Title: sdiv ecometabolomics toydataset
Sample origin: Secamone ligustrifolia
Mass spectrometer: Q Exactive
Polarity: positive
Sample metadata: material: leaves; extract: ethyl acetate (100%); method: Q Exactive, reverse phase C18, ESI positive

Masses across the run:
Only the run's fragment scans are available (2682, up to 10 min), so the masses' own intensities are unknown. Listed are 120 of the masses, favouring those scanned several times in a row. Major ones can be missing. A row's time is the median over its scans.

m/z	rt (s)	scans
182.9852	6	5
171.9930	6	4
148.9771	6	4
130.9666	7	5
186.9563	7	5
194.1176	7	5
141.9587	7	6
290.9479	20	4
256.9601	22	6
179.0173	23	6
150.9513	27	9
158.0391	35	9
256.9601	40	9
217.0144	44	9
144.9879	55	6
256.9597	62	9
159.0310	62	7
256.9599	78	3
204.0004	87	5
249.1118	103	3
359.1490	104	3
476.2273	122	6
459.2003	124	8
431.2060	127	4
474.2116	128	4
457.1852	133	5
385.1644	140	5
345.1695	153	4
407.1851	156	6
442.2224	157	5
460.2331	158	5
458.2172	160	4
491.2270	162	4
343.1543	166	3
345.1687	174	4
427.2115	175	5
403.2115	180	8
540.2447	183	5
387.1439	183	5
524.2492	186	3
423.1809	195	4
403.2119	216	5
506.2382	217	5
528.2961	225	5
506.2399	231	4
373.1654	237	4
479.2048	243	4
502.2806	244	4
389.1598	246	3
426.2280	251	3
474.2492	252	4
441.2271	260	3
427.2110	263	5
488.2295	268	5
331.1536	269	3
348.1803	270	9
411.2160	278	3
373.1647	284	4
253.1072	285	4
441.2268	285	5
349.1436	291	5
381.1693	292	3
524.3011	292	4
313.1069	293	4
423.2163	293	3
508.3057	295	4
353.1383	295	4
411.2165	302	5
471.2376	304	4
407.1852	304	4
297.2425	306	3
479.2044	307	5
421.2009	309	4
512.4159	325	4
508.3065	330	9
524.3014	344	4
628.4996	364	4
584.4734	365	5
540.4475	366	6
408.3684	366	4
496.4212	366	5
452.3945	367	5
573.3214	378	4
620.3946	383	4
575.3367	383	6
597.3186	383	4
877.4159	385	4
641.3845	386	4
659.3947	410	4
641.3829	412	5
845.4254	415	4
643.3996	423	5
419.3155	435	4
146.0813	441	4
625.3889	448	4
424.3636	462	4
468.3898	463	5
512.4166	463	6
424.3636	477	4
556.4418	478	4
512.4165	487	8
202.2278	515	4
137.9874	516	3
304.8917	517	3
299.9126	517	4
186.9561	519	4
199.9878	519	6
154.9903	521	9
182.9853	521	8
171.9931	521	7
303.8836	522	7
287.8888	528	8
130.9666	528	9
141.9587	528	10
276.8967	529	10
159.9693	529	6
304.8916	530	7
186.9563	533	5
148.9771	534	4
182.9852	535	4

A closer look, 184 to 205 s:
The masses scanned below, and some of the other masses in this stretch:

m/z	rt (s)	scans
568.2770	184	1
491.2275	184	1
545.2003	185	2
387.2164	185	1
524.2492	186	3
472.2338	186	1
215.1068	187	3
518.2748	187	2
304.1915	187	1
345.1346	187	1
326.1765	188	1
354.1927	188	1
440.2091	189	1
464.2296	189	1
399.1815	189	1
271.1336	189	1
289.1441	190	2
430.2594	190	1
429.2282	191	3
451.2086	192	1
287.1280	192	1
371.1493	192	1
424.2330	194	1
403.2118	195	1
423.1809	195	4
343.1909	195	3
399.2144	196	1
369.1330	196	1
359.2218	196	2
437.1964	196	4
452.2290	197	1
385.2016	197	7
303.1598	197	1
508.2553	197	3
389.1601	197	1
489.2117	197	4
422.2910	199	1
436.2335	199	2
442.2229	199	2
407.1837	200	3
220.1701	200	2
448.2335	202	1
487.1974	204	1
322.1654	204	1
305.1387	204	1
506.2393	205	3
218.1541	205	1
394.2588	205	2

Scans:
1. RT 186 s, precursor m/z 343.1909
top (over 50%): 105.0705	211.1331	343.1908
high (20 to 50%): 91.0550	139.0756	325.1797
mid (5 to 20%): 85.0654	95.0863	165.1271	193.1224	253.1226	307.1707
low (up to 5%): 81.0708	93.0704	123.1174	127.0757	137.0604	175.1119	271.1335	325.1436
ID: The ion is C21H27O4+. Estimated probability 1.00.
Peaks:
81.0708: C6H9+
85.0654: C5H9O+
91.0550: C7H7+
93.0704: C7H9+
95.0863: C7H11+
105.0705: C8H9+
123.1174: C9H15+
127.0757: C7H11O2+
137.0604: C8H9O2+
139.0756: C8H11O2+
165.1271: C11H17O+
175.1119: C12H15O+
193.1224: C12H17O2+
211.1331: C12H19O3+
253.1226: C17H17O2+
271.1335: C17H19O3+
307.1707: C21H23O2+
343.1908: precursor

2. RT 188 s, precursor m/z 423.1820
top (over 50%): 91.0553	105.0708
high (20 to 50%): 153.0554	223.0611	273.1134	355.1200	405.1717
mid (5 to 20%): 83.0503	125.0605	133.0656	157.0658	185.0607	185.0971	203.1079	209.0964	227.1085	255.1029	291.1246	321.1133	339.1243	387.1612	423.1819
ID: Tentative composition C25H27O6+. This scan alone may not settle the call. Estimated probability 0.82.
Peaks:
83.0503: C5H7O+
91.0553: C7H7+
105.0708: C8H9+
125.0605: C7H9O2+
133.0656: C9H9O+
153.0554: C8H9O3+
157.0658: C11H9O+
185.0607: C12H9O2+
185.0971: C13H13O+
203.1079: C13H15O2+
209.0964: C15H13O+
223.0611: C11H11O5+
227.1085: C15H15O2+
255.1029: C16H15O3+
273.1134: C16H17O4+
291.1246: C16H19O5+
321.1133: C20H17O4+
339.1243: C20H19O5+
355.1200: C20H19O6+
387.1612: C25H23O4+
405.1717: C25H25O5+
423.1819: precursor

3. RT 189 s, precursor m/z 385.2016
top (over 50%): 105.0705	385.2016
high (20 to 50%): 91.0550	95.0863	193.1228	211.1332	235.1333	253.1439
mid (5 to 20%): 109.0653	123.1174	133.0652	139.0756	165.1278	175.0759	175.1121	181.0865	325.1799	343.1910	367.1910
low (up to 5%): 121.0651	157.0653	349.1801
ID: Tentative composition C23H29O5+. Estimated probability 0.82.
Peaks:
91.0550: C7H7+
95.0863: C7H11+
105.0705: C8H9+
109.0653: C7H9O+
121.0651: C8H9O+
123.1174: C9H15+
133.0652: C9H9O+
139.0756: C8H11O2+
157.0653: C11H9O+
165.1278: C11H17O+
175.0759: C11H11O2+
175.1121: C12H15O+
181.0865: C10H13O3+
193.1228: C12H17O2+
211.1332: C12H19O3+
235.1333: C14H19O3+
253.1439: C14H21O4+
325.1799: C21H25O3+
343.1910: C21H27O4+
349.1801: C23H25O3+
367.1910: C23H27O4+
385.2016: precursor

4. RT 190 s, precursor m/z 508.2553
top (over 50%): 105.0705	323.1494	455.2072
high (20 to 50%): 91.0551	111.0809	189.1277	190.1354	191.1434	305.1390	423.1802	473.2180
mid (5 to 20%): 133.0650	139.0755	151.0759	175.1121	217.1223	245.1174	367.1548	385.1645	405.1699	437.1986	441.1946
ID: Likely formula C26H34O9 ([M+NH4]+, ion C26H38NO9+). This scan alone may not settle the call. Estimated probability 0.82.
Peaks:
91.0551: C7H7+
105.0705: C8H9+
111.0809: C7H11O+
133.0650: C9H9O+
139.0755: C8H11O2+
151.0759: C9H11O2+
175.1121: C12H15O+
189.1277: C13H17O+
190.1354: C13H18O+•
191.1434: C13H19O+
217.1223: C14H17O2+
245.1174: C15H17O3+
305.1390: C17H21O5+
323.1494: C17H23O6+
405.1699: C25H25O5+
423.1802: C25H27O6+
437.1986: C26H29O6+
455.2072: C26H31O7+
473.2180: C26H33O8+

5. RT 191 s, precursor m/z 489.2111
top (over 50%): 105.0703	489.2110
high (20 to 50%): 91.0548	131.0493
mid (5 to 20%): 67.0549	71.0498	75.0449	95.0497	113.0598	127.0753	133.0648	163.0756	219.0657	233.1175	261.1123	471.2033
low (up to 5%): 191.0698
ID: The ion is C26H33O9+. Estimated probability 0.91.
Peaks:
67.0549: C5H7+
71.0498: C4H7O+
75.0449: C3H7O2+
91.0548: C7H7+
95.0497: C6H7O+
105.0703: C8H9+
113.0598: C6H9O2+
127.0753: C7H11O2+
131.0493: C9H7O+
133.0648: C9H9O+
163.0756: C10H11O2+
219.0657: C12H11O4+
233.1175: C14H17O3+
261.1123: C15H17O4+
471.2033: C26H31O8+
489.2110: precursor

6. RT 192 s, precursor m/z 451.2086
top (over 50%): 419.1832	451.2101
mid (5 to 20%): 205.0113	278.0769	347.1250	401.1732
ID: Tentative composition C25H32NaO6+. Estimated probability 0.73.
Peaks:
205.0113: C8H6NaO5+
419.1832: C24H28NaO5+
451.2101: precursor

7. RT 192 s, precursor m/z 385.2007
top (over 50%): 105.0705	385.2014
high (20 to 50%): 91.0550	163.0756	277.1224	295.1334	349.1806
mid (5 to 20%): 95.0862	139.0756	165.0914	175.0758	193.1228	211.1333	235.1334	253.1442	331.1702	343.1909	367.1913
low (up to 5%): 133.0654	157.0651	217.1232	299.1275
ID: Tentative composition C23H29O5+. Estimated probability 0.82.
Peaks:
91.0550: C7H7+
95.0862: C7H11+
105.0705: C8H9+
133.0654: C9H9O+
139.0756: C8H11O2+
157.0651: C11H9O+
163.0756: C10H11O2+
165.0914: C10H13O2+
175.0758: C11H11O2+
193.1228: C12H17O2+
211.1333: C12H19O3+
217.1232: C14H17O2+
235.1334: C14H19O3+
253.1442: C14H21O4+
295.1334: C19H19O3+
331.1702: C23H23O2+
343.1909: C21H27O4+
349.1806: C23H25O3+
367.1913: C23H27O4+
385.2014: precursor

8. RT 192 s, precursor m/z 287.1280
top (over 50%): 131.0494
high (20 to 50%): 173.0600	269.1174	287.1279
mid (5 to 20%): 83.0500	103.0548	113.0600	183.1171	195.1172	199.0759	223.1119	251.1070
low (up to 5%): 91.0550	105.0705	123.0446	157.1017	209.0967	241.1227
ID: The ion is C17H19O4+. Estimated probability 1.00.
Peaks:
83.0500: C5H7O+
91.0550: C7H7+
103.0548: C8H7+
105.0705: C8H9+
113.0600: C6H9O2+
123.0446: C7H7O2+
131.0494: C9H7O+
157.1017: C12H13+
173.0600: C11H9O2+
183.1171: C14H15+
195.1172: C15H15+
199.0759: C13H11O2+
209.0967: C15H13O+
223.1119: C16H15O+
241.1227: C16H17O2+
251.1070: C17H15O2+
269.1174: C17H17O3+
287.1279: precursor

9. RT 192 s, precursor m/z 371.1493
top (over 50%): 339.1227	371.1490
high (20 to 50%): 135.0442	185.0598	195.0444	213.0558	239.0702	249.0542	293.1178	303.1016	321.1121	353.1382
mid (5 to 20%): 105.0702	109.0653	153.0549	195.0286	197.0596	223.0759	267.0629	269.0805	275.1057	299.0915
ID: Tentative composition C21H23O6+. Estimated probability 0.82.
Peaks:
105.0702: C8H9+
109.0653: C7H9O+
135.0442: C8H7O2+
153.0549: C8H9O3+
185.0598: C12H9O2+
195.0444: C13H7O2+
197.0596: C13H9O2+
213.0558: C13H9O3+
223.0759: C15H11O2+
293.1178: C19H17O3+
299.0915: C17H15O5+
303.1016: C20H15O3+
321.1121: C20H17O4+
339.1227: C20H19O5+
371.1490: precursor

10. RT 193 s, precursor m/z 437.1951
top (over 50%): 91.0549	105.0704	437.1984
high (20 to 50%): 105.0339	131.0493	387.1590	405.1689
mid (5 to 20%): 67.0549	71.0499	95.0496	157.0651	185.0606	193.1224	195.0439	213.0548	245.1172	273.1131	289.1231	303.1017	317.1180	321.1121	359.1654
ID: Tentative composition C26H29O6+. Estimated probability 0.84.
Peaks:
67.0549: C5H7+
71.0499: C4H7O+
91.0549: C7H7+
95.0496: C6H7O+
105.0339: C7H5O+
105.0704: C8H9+
131.0493: C9H7O+
157.0651: C11H9O+
185.0606: C12H9O2+
193.1224: C12H17O2+
195.0439: C13H7O2+
213.0548: C13H9O3+
273.1131: C16H17O4+
289.1231: C20H17O2+
303.1017: C20H15O3+
317.1180: C21H17O3+
359.1654: C24H23O3+
437.1984: precursor

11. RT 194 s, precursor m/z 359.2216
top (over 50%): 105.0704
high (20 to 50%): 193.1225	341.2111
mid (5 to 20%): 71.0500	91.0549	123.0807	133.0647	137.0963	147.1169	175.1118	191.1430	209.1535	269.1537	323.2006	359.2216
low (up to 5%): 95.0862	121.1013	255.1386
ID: The ion is C22H31O4+. Estimated probability 1.00.
Peaks:
71.0500: C4H7O+
91.0549: C7H7+
95.0862: C7H11+
105.0704: C8H9+
121.1013: C9H13+
123.0807: C8H11O+
133.0647: C9H9O+
137.0963: C9H13O+
147.1169: C11H15+
175.1118: C12H15O+
191.1430: C13H19O+
193.1225: C12H17O2+
209.1535: C13H21O2+
255.1386: C17H19O2+
269.1537: C18H21O2+
323.2006: C22H27O2+
341.2111: C22H29O3+
359.2216: precursor

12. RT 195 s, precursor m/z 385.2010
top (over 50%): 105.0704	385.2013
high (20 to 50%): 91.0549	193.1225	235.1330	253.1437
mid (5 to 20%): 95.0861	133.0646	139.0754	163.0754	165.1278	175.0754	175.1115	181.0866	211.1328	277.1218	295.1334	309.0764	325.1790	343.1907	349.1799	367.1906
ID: Tentative composition C23H29O5+. Estimated probability 0.82.
Peaks:
91.0549: C7H7+
95.0861: C7H11+
105.0704: C8H9+
133.0646: C9H9O+
139.0754: C8H11O2+
163.0754: C10H11O2+
165.1278: C11H17O+
175.0754: C11H11O2+
175.1115: C12H15O+
181.0866: C10H13O3+
193.1225: C12H17O2+
211.1328: C12H19O3+
235.1330: C14H19O3+
253.1437: C14H21O4+
295.1334: C19H19O3+
343.1907: C21H27O4+
349.1799: C23H25O3+
367.1906: C23H27O4+
385.2013: precursor

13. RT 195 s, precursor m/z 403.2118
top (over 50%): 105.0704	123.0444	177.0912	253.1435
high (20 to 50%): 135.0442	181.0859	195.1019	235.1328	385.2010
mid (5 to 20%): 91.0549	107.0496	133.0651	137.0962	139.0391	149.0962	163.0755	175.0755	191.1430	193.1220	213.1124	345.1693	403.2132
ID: The ion is C23H31O6+. Estimated probability 0.97.
Peaks:
91.0549: C7H7+
105.0704: C8H9+
107.0496: C7H7O+
123.0444: C7H7O2+
133.0651: C9H9O+
135.0442: C8H7O2+
137.0962: C9H13O+
139.0391: C7H7O3+
149.0962: C10H13O+
163.0755: C10H11O2+
175.0755: C11H11O2+
177.0912: C11H13O2+
181.0859: C10H13O3+
191.1430: C13H19O+
195.1019: C11H15O3+
213.1124: C11H17O4+
253.1435: C14H21O4+
385.2010: C23H29O5+
403.2132: precursor

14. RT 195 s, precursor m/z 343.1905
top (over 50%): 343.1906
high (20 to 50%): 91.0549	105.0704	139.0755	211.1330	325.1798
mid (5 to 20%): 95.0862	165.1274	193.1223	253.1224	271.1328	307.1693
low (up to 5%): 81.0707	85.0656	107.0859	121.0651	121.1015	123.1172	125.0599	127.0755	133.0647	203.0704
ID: The ion is C21H27O4+. Estimated probability 1.00.
Peaks:
81.0707: C6H9+
85.0656: C5H9O+
91.0549: C7H7+
95.0862: C7H11+
105.0704: C8H9+
107.0859: C8H11+
121.0651: C8H9O+
121.1015: C9H13+
123.1172: C9H15+
125.0599: C7H9O2+
127.0755: C7H11O2+
133.0647: C9H9O+
139.0755: C8H11O2+
165.1274: C11H17O+
193.1223: C12H17O2+
203.0704: C12H11O3+
211.1330: C12H19O3+
253.1224: C17H17O2+
307.1693: C21H23O2+
325.1798: C21H25O3+
343.1906: precursor

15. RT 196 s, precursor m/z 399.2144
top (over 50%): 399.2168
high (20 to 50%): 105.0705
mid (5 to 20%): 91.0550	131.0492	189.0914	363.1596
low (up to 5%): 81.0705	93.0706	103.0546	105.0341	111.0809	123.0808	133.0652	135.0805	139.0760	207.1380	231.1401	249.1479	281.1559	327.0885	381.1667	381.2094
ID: Tentative composition C22H32NaO5+. Estimated probability 0.63.
Peaks:
81.0705: C6H9+
91.0550: C7H7+
93.0706: C7H9+
103.0546: C8H7+
105.0341: C7H5O+
105.0705: C8H9+
111.0809: C7H11O+
123.0808: C8H11O+
131.0492: C9H7O+
133.0652: C9H9O+
135.0805: C9H11O+
139.0760: C8H11O2+
189.0914: C12H13O2+
207.1380: C13H19O2+
249.1479: C13H22NaO3+
281.1559: C19H21O2+
399.2168: precursor

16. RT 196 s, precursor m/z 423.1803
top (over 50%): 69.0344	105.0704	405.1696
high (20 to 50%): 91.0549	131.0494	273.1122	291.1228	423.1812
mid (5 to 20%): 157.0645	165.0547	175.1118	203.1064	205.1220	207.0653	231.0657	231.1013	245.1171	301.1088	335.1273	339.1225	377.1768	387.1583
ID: Likely formula C25H26O6 ([M+H]+, ion C25H27O6+). Estimated probability 0.75.
Peaks:
69.0344: C4H5O+
91.0549: C7H7+
105.0704: C8H9+
131.0494: C9H7O+
157.0645: C11H9O+
165.0547: C9H9O3+
175.1118: C12H15O+
207.0653: C11H11O4+
231.0657: C13H11O4+
273.1122: C16H17O4+
291.1228: C16H19O5+
301.1088: C17H17O5+
377.1768: C24H25O4+
405.1696: C25H25O5+
423.1812: precursor

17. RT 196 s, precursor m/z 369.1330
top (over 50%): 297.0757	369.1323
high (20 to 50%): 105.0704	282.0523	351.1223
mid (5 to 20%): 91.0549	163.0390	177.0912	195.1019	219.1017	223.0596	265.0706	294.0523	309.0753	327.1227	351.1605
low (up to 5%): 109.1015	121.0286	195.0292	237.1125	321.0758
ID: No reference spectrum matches. Formula: undetermined. Fragments with one fitting formula: 105.0704 C8H9+, 91.0549 C7H7+.

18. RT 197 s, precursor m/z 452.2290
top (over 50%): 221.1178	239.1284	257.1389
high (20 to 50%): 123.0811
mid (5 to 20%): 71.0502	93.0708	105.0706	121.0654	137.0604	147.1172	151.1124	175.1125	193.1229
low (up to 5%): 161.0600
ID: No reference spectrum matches. Ranked ion formulas (unconfirmed): C23H34NO8+, score 0.35. Fragments with one fitting formula: 151.1124 C10H15O+, 147.1172 C11H15+, 123.0811 C8H11O+, 121.0654 C8H9O+, 105.0706 C8H9+, 93.0708 C7H9+.

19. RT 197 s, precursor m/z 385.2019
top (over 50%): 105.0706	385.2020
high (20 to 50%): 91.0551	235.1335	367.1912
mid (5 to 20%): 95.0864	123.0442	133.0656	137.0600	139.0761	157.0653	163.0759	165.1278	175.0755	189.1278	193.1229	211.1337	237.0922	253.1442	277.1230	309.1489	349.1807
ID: Tentative composition C23H29O5+. Estimated probability 0.82.
Peaks:
91.0551: C7H7+
95.0864: C7H11+
105.0706: C8H9+
123.0442: C7H7O2+
133.0656: C9H9O+
137.0600: C8H9O2+
139.0761: C8H11O2+
157.0653: C11H9O+
163.0759: C10H11O2+
165.1278: C11H17O+
175.0755: C11H11O2+
189.1278: C13H17O+
193.1229: C12H17O2+
211.1337: C12H19O3+
235.1335: C14H19O3+
237.0922: C16H13O2+
253.1442: C14H21O4+
309.1489: C20H21O3+
349.1807: C23H25O3+
367.1912: C23H27O4+
385.2020: precursor

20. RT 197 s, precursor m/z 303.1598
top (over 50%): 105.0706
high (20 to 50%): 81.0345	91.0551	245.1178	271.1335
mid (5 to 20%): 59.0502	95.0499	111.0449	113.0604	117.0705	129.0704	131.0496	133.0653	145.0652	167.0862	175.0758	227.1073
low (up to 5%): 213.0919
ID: Tentative composition C18H23O4+. Estimated probability 0.62.
Peaks:
59.0502: C3H7O+
81.0345: C5H5O+
91.0551: C7H7+
95.0499: C6H7O+
105.0706: C8H9+
111.0449: C6H7O2+
113.0604: C6H9O2+
117.0705: C9H9+
129.0704: C10H9+
131.0496: C9H7O+
133.0653: C9H9O+
145.0652: C10H9O+
167.0862: C13H11+
175.0758: C11H11O2+
213.0919: C14H13O2+
227.1073: C15H15O2+
245.1178: C15H17O3+
271.1335: C17H19O3+

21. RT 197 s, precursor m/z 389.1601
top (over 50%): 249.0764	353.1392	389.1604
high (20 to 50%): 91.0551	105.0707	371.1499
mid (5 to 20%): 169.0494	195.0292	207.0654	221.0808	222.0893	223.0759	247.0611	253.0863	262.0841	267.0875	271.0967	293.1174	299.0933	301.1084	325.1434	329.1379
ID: The ion is C21H25O7+. Estimated probability 0.98.
Peaks:
91.0551: C7H7+
105.0707: C8H9+
169.0494: C8H9O4+
195.0292: C9H7O5+
207.0654: C11H11O4+
221.0808: C12H13O4+
223.0759: C15H11O2+
247.0611: C13H11O5+
249.0764: C13H13O5+
253.0863: C16H13O3+
262.0841: C14H14O5+•
267.0875: C13H15O6+
271.0967: C16H15O4+
293.1174: C19H17O3+
299.0933: C17H15O5+
301.1084: C17H17O5+
325.1434: C20H21O4+
353.1392: C21H21O5+
371.1499: C21H23O6+
389.1604: precursor

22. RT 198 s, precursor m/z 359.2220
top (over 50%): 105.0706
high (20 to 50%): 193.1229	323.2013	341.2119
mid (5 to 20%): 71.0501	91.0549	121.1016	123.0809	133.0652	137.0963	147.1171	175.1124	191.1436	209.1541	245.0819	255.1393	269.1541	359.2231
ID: The ion is C22H31O4+. Estimated probability 1.00.
Peaks:
71.0501: C4H7O+
91.0549: C7H7+
105.0706: C8H9+
121.1016: C9H13+
123.0809: C8H11O+
133.0652: C9H9O+
137.0963: C9H13O+
147.1171: C11H15+
175.1124: C12H15O+
191.1436: C13H19O+
193.1229: C12H17O2+
209.1541: C13H21O2+
245.0819: C14H13O4+
255.1393: C17H19O2+
269.1541: C18H21O2+
323.2013: C22H27O2+
341.2119: C22H29O3+
359.2231: precursor

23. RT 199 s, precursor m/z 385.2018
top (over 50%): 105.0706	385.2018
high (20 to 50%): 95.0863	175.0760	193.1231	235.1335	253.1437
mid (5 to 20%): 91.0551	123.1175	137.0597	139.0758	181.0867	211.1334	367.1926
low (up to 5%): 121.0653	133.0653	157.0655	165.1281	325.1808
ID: Tentative composition C23H29O5+. Estimated probability 0.82.
Peaks:
91.0551: C7H7+
95.0863: C7H11+
105.0706: C8H9+
121.0653: C8H9O+
123.1175: C9H15+
133.0653: C9H9O+
137.0597: C8H9O2+
139.0758: C8H11O2+
157.0655: C11H9O+
165.1281: C11H17O+
175.0760: C11H11O2+
181.0867: C10H13O3+
193.1231: C12H17O2+
211.1334: C12H19O3+
235.1335: C14H19O3+
253.1437: C14H21O4+
325.1808: C21H25O3+
367.1926: C23H27O4+
385.2018: precursor

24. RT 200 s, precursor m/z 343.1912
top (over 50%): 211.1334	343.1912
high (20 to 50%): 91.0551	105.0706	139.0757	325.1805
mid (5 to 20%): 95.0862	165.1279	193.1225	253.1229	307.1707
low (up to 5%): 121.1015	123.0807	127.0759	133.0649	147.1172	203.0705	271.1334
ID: The ion is C21H27O4+. Estimated probability 1.00.
Peaks:
91.0551: C7H7+
95.0862: C7H11+
105.0706: C8H9+
121.1015: C9H13+
123.0807: C8H11O+
127.0759: C7H11O2+
133.0649: C9H9O+
139.0757: C8H11O2+
147.1172: C11H15+
165.1279: C11H17O+
193.1225: C12H17O2+
203.0705: C12H11O3+
211.1334: C12H19O3+
253.1229: C17H17O2+
271.1334: C17H19O3+
307.1707: C21H23O2+
325.1805: C21H25O3+
343.1912: precursor

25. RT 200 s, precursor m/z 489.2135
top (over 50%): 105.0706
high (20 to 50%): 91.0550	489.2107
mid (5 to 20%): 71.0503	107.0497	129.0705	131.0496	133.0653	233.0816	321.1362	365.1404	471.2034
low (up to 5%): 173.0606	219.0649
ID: The ion is C26H33O9+. Estimated probability 0.91.
Peaks:
71.0503: C4H7O+
91.0550: C7H7+
105.0706: C8H9+
107.0497: C7H7O+
129.0705: C10H9+
131.0496: C9H7O+
133.0653: C9H9O+
173.0606: C11H9O2+
233.0816: C13H13O4+
471.2034: C26H31O8+
489.2107: precursor

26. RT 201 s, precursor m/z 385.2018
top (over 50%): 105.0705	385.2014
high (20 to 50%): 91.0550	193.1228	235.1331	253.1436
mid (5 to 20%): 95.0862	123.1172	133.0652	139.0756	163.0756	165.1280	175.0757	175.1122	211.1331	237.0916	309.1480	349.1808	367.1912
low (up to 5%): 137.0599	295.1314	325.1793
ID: Tentative composition C23H29O5+. Estimated probability 0.82.
Peaks:
91.0550: C7H7+
95.0862: C7H11+
105.0705: C8H9+
123.1172: C9H15+
133.0652: C9H9O+
137.0599: C8H9O2+
139.0756: C8H11O2+
163.0756: C10H11O2+
165.1280: C11H17O+
175.0757: C11H11O2+
175.1122: C12H15O+
193.1228: C12H17O2+
211.1331: C12H19O3+
235.1331: C14H19O3+
237.0916: C16H13O2+
253.1436: C14H21O4+
349.1808: C23H25O3+
367.1912: C23H27O4+
385.2014: precursor

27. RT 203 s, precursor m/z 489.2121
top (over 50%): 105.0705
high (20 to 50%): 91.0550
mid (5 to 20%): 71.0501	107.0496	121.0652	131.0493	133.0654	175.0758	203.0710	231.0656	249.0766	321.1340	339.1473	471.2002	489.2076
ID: The ion is C26H33O9+. Estimated probability 0.91.
Peaks:
71.0501: C4H7O+
91.0550: C7H7+
105.0705: C8H9+
107.0496: C7H7O+
121.0652: C8H9O+
131.0493: C9H7O+
133.0654: C9H9O+
175.0758: C11H11O2+
203.0710: C12H11O3+
231.0656: C13H11O4+
249.0766: C13H13O5+
321.1340: C17H21O6+

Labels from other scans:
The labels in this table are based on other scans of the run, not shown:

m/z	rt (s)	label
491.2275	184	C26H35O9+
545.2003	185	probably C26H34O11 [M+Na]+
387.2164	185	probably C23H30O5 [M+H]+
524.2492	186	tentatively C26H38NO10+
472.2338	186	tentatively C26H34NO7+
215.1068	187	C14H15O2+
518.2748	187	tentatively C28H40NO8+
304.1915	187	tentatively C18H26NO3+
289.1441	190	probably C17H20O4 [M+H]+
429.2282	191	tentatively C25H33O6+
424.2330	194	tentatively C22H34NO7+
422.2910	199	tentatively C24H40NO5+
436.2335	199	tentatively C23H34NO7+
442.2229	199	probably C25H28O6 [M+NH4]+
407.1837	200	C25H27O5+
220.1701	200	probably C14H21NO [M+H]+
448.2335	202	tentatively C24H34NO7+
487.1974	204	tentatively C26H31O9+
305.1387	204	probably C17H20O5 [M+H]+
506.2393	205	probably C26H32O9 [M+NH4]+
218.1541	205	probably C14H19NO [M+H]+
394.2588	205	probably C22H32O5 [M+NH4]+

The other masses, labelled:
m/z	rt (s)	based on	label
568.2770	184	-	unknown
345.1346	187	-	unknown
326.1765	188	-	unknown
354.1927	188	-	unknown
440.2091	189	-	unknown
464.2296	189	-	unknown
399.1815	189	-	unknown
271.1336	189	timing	probably [M+H-H2O]+ of the molecule that gives 289.1441 (C17H20O4)
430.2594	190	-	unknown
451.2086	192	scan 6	tentatively C25H32NaO6+
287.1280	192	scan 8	C17H19O4+
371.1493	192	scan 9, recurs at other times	tentatively C21H23O6+ (perhaps background, or a peak's tail)
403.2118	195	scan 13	C23H31O6+
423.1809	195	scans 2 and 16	probably C25H26O6 [M+H]+
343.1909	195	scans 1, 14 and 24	C21H27O4+
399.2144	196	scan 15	tentatively C22H32NaO5+
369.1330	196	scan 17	unknown
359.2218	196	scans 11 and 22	C22H31O4+
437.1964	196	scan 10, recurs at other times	tentatively C26H29O6+ (perhaps background, or a peak's tail)
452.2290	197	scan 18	unknown
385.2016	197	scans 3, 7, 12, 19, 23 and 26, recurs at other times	tentatively C23H29O5+ (perhaps background, or a peak's tail)
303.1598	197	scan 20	tentatively C18H23O4+
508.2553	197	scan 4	probably C26H34O9 [M+NH4]+
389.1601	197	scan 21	C21H25O7+
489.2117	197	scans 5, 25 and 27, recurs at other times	C26H33O9+ (perhaps background, or a peak's tail)
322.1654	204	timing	probably [M+NH4]+ of the molecule that gives 305.1387 (C17H20O5)

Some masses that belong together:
- At 190 s, 2 masses probably come from one molecule, C17H20O4: 289.1441 [M+H]+ and 271.1336 [M+H-H2O]+.
- At 204 s, 2 masses probably come from one molecule, C17H20O5: 305.1387 [M+H]+ and 322.1654 [M+NH4]+.